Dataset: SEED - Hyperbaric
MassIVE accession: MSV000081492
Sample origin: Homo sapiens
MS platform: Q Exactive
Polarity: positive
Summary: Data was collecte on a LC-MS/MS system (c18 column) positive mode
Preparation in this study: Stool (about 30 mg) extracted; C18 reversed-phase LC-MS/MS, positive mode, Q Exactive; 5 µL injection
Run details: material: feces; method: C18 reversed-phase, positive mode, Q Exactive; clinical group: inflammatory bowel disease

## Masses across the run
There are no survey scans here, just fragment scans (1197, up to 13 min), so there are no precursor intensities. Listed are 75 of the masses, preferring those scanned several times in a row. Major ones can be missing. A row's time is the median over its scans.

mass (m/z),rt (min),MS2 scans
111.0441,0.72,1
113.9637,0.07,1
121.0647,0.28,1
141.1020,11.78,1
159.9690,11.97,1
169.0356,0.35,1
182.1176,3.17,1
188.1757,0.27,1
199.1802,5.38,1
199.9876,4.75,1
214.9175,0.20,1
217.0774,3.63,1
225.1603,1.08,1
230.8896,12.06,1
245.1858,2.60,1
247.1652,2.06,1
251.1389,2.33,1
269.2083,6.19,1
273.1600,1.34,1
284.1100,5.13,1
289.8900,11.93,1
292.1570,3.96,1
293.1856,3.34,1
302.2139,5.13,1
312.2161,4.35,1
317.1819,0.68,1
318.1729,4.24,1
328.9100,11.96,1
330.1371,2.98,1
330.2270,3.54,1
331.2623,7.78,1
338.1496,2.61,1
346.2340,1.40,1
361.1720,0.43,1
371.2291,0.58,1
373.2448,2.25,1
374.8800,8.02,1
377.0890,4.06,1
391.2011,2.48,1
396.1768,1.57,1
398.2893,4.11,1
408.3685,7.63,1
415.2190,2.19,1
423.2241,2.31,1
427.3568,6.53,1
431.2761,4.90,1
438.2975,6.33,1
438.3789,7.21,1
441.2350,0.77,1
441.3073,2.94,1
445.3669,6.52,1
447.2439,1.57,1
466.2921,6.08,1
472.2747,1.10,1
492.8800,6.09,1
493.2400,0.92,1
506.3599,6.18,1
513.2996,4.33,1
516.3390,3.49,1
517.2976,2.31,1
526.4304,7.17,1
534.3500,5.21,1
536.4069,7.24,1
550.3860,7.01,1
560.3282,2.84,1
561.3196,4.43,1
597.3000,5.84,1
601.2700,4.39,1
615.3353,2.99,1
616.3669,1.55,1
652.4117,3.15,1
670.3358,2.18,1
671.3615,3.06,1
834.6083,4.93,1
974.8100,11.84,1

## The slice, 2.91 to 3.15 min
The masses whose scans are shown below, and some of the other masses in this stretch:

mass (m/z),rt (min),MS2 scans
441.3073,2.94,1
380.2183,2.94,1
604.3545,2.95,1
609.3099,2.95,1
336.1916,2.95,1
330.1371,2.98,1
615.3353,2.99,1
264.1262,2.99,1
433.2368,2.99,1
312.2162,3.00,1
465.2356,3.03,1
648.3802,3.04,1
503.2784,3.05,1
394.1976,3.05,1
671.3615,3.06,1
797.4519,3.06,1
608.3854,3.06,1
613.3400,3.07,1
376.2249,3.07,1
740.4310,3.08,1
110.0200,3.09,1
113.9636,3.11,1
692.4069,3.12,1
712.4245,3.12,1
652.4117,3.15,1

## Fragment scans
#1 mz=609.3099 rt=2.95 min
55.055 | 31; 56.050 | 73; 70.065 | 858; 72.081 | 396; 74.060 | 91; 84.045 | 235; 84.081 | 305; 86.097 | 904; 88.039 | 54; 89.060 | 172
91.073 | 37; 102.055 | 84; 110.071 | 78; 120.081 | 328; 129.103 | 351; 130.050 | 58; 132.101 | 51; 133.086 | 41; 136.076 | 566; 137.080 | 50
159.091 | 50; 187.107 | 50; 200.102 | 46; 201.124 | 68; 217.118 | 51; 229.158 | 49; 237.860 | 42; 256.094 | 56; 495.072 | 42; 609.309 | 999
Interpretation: Small ions: 136.076 C8H10NO+, 130.050 C5H8NO3+, 129.103 C6H13N2O+, 120.081 C8H10N+, 110.071 C5H8N3+, 102.055 C4H8NO2+, 89.060 C4H9O2+, 88.039 C3H6NO2+, 86.097 C5H12N+, 84.081 C5H10N+, 84.045 C4H6NO+, 74.060 C3H8NO+, 72.081 C4H10N+, 70.065 C4H8N+, 56.050 C3H6N+. Often a marker: 136.076 (tyrosine immonium), 120.081 (phenylalanine immonium), 89.060 (polyethylene glycol unit); isomers are possible. No confident formula. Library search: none.

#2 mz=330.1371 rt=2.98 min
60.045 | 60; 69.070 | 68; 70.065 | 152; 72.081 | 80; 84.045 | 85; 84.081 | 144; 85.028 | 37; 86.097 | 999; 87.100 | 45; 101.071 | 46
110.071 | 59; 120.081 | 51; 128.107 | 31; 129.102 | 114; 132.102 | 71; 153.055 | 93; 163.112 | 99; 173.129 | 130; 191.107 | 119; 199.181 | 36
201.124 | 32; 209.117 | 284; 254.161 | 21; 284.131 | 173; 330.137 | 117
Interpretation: Precursor loses CH2O2 to 284.131. Small ions: 163.112 C11H15O+, 153.055 C8H9O3+, 132.102 C6H14NO2+, 129.102 C6H13N2O+, 120.081 C8H10N+, 110.071 C5H8N3+, 86.097 C5H12N+, 84.081 C5H10N+, 84.045 C4H6NO+, 72.081 C4H10N+, 70.065 C4H8N+, 69.070 C5H9+, 60.045 C2H6NO+. Often a marker: 86.097 (leucine or isoleucine immonium), 70.065 (proline immonium); isomers are possible. No confident formula. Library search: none.

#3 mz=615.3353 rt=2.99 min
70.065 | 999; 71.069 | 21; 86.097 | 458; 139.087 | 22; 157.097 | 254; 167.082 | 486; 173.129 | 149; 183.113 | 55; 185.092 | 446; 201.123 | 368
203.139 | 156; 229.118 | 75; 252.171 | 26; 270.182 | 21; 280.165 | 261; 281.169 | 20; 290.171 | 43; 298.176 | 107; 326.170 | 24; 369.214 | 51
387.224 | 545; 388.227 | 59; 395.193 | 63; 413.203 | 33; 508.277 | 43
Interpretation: Ion C27H47N6O10+, likely [M+H]+ of C27H46N6O10; structure open.
Peak assignments:
- 70.065: C4H8N+
- 86.097: C5H12N+
- 157.097: C7H13N2O2+
- 167.082: C8H11N2O2+
- 173.129: C8H17N2O2+
- 183.113: C9H15N2O2+
- 185.092: C8H13N2O3+
- 201.123: C9H17N2O3+
- 203.139: C9H19N2O3+
- 229.118: C10H17N2O4+
- 280.165: C14H22N3O3+
- 290.171: C12H24N3O5+
- 298.176: C14H24N3O4+
- 369.214: C17H29N4O5+
- 387.224: C17H31N4O6+
- 395.193: C18H27N4O6+
- 508.277: C24H38N5O7+ loss of C3H9NO3

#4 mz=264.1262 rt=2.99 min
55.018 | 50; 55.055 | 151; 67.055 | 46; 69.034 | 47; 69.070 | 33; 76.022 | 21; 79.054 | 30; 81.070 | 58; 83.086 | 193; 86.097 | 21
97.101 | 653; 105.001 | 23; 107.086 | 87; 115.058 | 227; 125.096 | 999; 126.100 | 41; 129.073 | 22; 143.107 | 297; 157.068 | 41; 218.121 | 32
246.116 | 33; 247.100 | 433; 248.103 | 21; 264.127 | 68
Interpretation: Composition C11H22NO4S+; not identified further.
Peak assignments:
- 55.018: C3H3O+
- 55.055: C4H7+
- 67.055: C5H7+ loss of C6H15NO4S
- 69.034: C4H5O+ loss of C7H17NO3S
- 81.070: C6H9+ loss of C5H13NO4S
- 83.086: C6H11+ loss of C5H11NO4S
- 97.101: C7H13+ loss of C4H9NO4S
- 107.086: C8H11+
- 115.058: C6H11S+ loss of C5H11NO4
- 125.096: C8H13O+ loss of C3H9NO3S
- 143.107: C8H15O2+ loss of C3H7NO2S
- 157.068: C8H13OS+ loss of C3H9NO3
- 247.100: C11H19O4S+ loss of NH3
- 264.127: C11H22NO4S+ precursor

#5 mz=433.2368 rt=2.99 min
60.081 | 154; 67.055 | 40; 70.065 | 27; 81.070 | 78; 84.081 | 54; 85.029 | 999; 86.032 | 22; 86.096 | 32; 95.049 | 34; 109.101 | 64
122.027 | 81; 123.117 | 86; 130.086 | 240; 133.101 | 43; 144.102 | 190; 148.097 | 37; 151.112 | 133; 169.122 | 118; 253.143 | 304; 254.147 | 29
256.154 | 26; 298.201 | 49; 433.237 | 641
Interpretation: Ion C20H37N2O6S+, likely [M+H]+ of C20H36N2O6S; structure open.
Peak assignments:
- 60.081: C3H10N+
- 67.055: C5H7+
- 81.070: C6H9+
- 84.081: C5H10N+
- 85.029: C4H5O2+
- 109.101: C8H13+
- 122.027: C3H8NO2S+
- 123.117: C9H15+
- 130.086: C6H12NO2+
- 133.101: C10H13+
- 144.102: C7H14NO2+
- 151.112: C10H15O+
- 169.122: C10H17O2+
- 253.143: C14H21O4+ loss of C6H16N2O2S
- 298.201: C16H28NO4+ loss of C4H9NO2S
- 433.237: C20H37N2O6S+ precursor
Chance of each structure for C20H36N2O6S [M+H]+:
- CCCCCC=CC(CC(=O)OC(CC(=O)[O-])C[N+](C)(C)C)SCC(N)C(=O)O (in silico), p=14%
- CCCCCC=CC(CC(=O)OC(CCC(=O)[O-])[N+](C)(C)C)SCC(N)C(=O)O (in silico), p=3%
- not listed, p=83%

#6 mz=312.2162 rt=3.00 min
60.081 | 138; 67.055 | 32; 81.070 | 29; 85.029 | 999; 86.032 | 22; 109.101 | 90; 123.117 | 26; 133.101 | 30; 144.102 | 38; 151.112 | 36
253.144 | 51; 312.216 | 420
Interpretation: Level 3: CAR 10:2 | C17H29NO4 | [M+H]+. The chain is known only by its carbons and double bonds.
Peak assignments:
- 60.081: C3H10N+
- 85.029: C4H5O2+
- 109.101: C8H13+
- 253.144: C14H21O4+ loss of C3H9N
- 312.216: C17H30NO4+ precursor

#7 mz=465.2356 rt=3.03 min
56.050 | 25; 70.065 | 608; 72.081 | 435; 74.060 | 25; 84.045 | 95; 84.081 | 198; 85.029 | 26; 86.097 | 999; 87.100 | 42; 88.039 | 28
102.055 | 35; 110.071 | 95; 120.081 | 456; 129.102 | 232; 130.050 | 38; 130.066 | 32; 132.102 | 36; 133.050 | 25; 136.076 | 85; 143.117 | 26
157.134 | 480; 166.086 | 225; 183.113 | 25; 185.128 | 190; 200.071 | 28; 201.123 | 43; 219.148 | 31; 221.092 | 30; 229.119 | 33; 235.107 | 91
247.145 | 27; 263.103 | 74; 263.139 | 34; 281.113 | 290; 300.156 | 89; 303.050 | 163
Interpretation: Ion C22H33N4O7+, likely [M+H]+ of C22H32N4O7; structure open.
Peak assignments:
- 70.065: C4H8N+
- 72.081: C4H10N+
- 84.045: C4H6NO+
- 84.081: C5H10N+
- 86.097: C5H12N+
- 110.071: C5H8N3+
- 120.081: C8H10N+
- 129.102: C6H13N2O+
- 136.076: C8H10NO+
- 157.134: C8H17N2O+
- 166.086: C9H12NO2+
- 185.128: C9H17N2O2+
- 201.123: C9H17N2O3+
- 235.107: C12H15N2O3+
- 263.103: C13H15N2O4+
- 281.113: C13H17N2O5+ loss of C9H16N2O2
- 300.156: C13H22N3O5+ loss of C9H11NO2
Chance of each structure for C22H32N4O7 [M+H]+:
- CC(C)CC(NC(=O)C(C)N)C(=O)NC(CC(=O)O)C(=O)NC(Cc1ccccc1)C(=O)O (in silico), p=14%
- CCC(C)C(NC(=O)C(C)N)C(=O)NC(CC(=O)O)C(=O)NC(Cc1ccccc1)C(=O)O (in silico), p=3%
- not listed, p=83%

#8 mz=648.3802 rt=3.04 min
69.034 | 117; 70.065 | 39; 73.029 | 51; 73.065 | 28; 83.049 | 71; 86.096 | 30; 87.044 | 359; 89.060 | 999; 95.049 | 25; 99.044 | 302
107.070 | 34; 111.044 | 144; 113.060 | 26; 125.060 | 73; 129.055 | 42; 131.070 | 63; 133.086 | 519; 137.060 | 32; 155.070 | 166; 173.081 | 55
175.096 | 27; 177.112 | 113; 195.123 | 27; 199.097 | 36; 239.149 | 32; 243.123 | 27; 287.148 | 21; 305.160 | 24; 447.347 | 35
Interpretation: Ion C28H58NO15+, likely [M+NH4]+ of C28H54O15; structure open.
Peak assignments:
- 69.034: C4H5O+
- 73.029: C3H5O2+
- 83.049: C5H7O+
- 87.044: C4H7O2+
- 89.060: C4H9O2+
- 99.044: C5H7O2+
- 111.044: C6H7O2+
- 125.060: C7H9O2+
- 129.055: C6H9O3+
- 131.070: C6H11O3+
- 133.086: C6H13O3+
- 155.070: C8H11O3+
- 173.081: C8H13O4+
- 177.112: C8H17O4+
Chance of each structure for C28H54O15 [M+NH4]+:
- OCCOCCOCCOCCOCCOCCOC1COC2C(OCCOCCOCCOCCOCCO)COC12 (in silico), p=14%
- not listed, p=86%

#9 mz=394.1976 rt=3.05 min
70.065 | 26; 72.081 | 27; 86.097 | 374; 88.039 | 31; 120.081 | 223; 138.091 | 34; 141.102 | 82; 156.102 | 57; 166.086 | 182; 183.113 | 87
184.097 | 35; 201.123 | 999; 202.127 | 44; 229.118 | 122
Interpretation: [M+H]+ of C19H27N3O6; a weak lead is Asp-Ile-Phe, CCC(C)C(NC(=O)C(N)CC(=O)O)C(=O)NC(Cc1ccccc1)C(=O)O or something close to it. Likely class: Polypeptides.
Peak assignments:
- 86.097: C5H12N+
- 120.081: C8H10N+
- 141.102: C7H13N2O+
- 156.102: C8H14NO2+
- 166.086: C9H12NO2+
- 183.113: C9H15N2O2+
- 201.123: C9H17N2O3+ loss of C10H11NO3
- 229.118: C10H17N2O4+ loss of C9H11NO2

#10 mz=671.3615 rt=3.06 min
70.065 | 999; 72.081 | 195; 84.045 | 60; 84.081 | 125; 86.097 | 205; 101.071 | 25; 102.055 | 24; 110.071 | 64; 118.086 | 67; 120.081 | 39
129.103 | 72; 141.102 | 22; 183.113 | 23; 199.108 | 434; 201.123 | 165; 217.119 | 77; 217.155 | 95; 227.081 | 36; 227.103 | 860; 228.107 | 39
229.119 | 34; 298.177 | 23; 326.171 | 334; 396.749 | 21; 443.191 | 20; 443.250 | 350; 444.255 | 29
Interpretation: Ion C30H51N6O11+, likely [M+H]+ of C30H50N6O11; structure open. Likely class: Polypeptides.
Peak assignments:
- 70.065: C4H8N+
- 72.081: C4H10N+
- 84.045: C4H6NO+
- 84.081: C5H10N+
- 86.097: C5H12N+
- 110.071: C5H8N3+
- 118.086: C5H12NO2+
- 129.103: C6H13N2O+
- 199.108: C9H15N2O3+
- 201.123: C9H17N2O3+
- 217.155: C10H21N2O3+
- 227.103: C10H15N2O4+
- 326.171: C15H24N3O5+

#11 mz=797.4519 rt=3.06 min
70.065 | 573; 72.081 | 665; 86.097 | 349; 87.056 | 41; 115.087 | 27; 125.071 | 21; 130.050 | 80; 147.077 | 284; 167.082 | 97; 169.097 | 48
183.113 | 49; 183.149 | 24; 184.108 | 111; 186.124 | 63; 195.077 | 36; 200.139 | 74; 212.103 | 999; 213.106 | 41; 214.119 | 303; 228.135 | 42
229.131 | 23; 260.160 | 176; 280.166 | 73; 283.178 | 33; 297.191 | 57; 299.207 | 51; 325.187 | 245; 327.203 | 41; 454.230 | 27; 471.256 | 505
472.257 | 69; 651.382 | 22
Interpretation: Ion C35H61N10O11+, likely [M+H]+ of C35H60N10O11; structure open.
Peak assignments:
- 70.065: C4H8N+
- 72.081: C4H10N+
- 86.097: C5H12N+
- 87.056: C3H7N2O+
- 130.050: C5H8NO3+
- 147.077: C5H11N2O3+
- 167.082: C8H11N2O2+
- 169.097: C8H13N2O2+
- 183.113: C9H15N2O2+
- 184.108: C8H14N3O2+
- 186.124: C8H16N3O2+
- 200.139: C9H18N3O2+
- 212.103: C9H14N3O3+
- 214.119: C9H16N3O3+
- 228.135: C10H18N3O3+
- 260.160: C11H22N3O4+
- 280.166: C14H22N3O3+
- 299.207: C14H27N4O3+
- 325.187: C15H25N4O4+

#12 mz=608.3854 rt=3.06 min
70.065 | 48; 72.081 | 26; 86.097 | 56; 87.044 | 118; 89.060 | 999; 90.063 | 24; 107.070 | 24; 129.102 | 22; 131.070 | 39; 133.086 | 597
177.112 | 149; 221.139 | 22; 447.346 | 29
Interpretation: Composition C26H58NO14+; not identified further.
Peak assignments:
- 87.044: C4H7O2+
- 89.060: C4H9O2+
- 133.086: C6H13O3+
- 177.112: C8H17O4+

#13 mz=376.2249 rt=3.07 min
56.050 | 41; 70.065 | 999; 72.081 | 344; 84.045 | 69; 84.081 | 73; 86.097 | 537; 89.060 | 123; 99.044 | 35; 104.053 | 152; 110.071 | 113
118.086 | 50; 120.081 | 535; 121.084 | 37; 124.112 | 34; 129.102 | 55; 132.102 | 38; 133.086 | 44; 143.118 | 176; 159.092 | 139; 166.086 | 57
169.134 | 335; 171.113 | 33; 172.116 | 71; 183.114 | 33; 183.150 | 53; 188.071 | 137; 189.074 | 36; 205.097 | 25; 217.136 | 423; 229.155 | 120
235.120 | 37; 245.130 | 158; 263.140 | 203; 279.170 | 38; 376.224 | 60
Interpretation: Ion C20H30N3O4+, likely [M+H]+ of C20H29N3O4; structure open.
Peak assignments:
- 56.050: C3H6N+
- 70.065: C4H8N+
- 72.081: C4H10N+
- 84.045: C4H6NO+
- 84.081: C5H10N+
- 86.097: C5H12N+
- 110.071: C5H8N3+
- 118.086: C5H12NO2+
- 120.081: C8H10N+
- 129.102: C6H13N2O+
- 143.118: C7H15N2O+
- 159.092: C10H11N2+
- 166.086: C9H12NO2+
- 169.134: C9H17N2O+
- 183.150: C10H19N2O+ loss of C10H11NO3
- 188.071: C11H10NO2+ loss of C9H20N2O2
- 229.155: C11H21N2O3+ loss of C9H9NO
- 263.140: C14H19N2O3+ loss of C6H11NO
- 376.224: C20H30N3O4+ precursor

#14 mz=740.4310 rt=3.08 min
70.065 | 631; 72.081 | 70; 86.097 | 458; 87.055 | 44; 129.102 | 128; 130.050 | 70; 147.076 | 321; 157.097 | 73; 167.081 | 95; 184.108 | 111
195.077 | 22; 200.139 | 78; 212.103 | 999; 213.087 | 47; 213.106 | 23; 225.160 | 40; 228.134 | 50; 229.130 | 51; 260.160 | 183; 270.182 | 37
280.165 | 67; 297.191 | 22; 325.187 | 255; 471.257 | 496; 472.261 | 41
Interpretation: Small ions: 167.081 C8H11N2O2+, 157.097 C7H13N2O2+, 147.076 C5H11N2O3+, 130.050 C5H8NO3+, 129.102 C6H13N2O+, 86.097 C5H12N+, 72.081 C4H10N+, 70.065 C4H8N+. Often a marker: 86.097 (leucine or isoleucine immonium), 70.065 (proline immonium); isomers are possible. No confident formula. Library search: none.

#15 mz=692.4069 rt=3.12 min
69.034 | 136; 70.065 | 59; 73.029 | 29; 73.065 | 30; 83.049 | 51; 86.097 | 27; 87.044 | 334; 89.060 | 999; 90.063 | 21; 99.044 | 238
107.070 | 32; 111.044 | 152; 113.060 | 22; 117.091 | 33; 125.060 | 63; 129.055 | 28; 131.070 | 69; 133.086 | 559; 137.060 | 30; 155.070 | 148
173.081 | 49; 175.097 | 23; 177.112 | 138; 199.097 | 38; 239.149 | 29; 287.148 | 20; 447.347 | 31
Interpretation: Ion C30H62NO16+, likely [M+NH4]+ of C30H58O16; structure open.
Peak assignments:
- 69.034: C4H5O+
- 83.049: C5H7O+
- 87.044: C4H7O2+
- 89.060: C4H9O2+
- 99.044: C5H7O2+
- 111.044: C6H7O2+
- 125.060: C7H9O2+
- 131.070: C6H11O3+
- 133.086: C6H13O3+
- 155.070: C8H11O3+
- 173.081: C8H13O4+
- 177.112: C8H17O4+

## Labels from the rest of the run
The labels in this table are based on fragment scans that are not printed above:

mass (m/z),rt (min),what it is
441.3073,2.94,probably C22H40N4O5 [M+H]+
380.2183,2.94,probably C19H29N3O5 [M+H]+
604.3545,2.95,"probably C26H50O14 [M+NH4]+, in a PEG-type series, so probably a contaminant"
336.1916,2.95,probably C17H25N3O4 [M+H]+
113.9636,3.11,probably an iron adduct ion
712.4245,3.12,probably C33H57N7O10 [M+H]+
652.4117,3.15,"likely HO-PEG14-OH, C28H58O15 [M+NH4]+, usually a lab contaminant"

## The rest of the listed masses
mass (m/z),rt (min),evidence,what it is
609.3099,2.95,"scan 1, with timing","probably [M+Na]+ of the molecule that gives 604.3545 (C26H50O14), in a PEG-type series, so probably a contaminant"
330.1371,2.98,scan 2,not assigned
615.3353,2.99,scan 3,probably C27H46N6O10 [M+H]+
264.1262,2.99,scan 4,C11H22NO4S+
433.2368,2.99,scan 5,probably C20H36N2O6S [M+H]+
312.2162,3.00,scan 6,"CAR 10:2, C17H29NO4 [M+H]+"
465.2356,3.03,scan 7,probably C22H32N4O7 [M+H]+
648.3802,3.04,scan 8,"probably C28H54O15 [M+NH4]+, in a PEG-type series, so probably a contaminant"
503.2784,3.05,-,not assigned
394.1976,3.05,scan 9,"tentatively Asp-Ile-Phe or an isomer, C19H27N3O6 [M+H]+"
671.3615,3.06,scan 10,probably C30H50N6O11 [M+H]+
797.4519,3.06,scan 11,probably C35H60N10O11 [M+H]+
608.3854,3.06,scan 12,C26H58NO14+
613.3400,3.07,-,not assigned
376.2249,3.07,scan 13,probably C20H29N3O4 [M+H]+
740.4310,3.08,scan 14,not assigned
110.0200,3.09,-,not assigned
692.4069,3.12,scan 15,"probably C30H58O16 [M+NH4]+, in a PEG-type series, so probably a contaminant"

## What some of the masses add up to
- At 2.95 min, 2 masses probably come from one molecule, C26H50O14, in a PEG-type series, so probably a contaminant: 604.3545 [M+NH4]+ and 609.3099 [M+Na]+.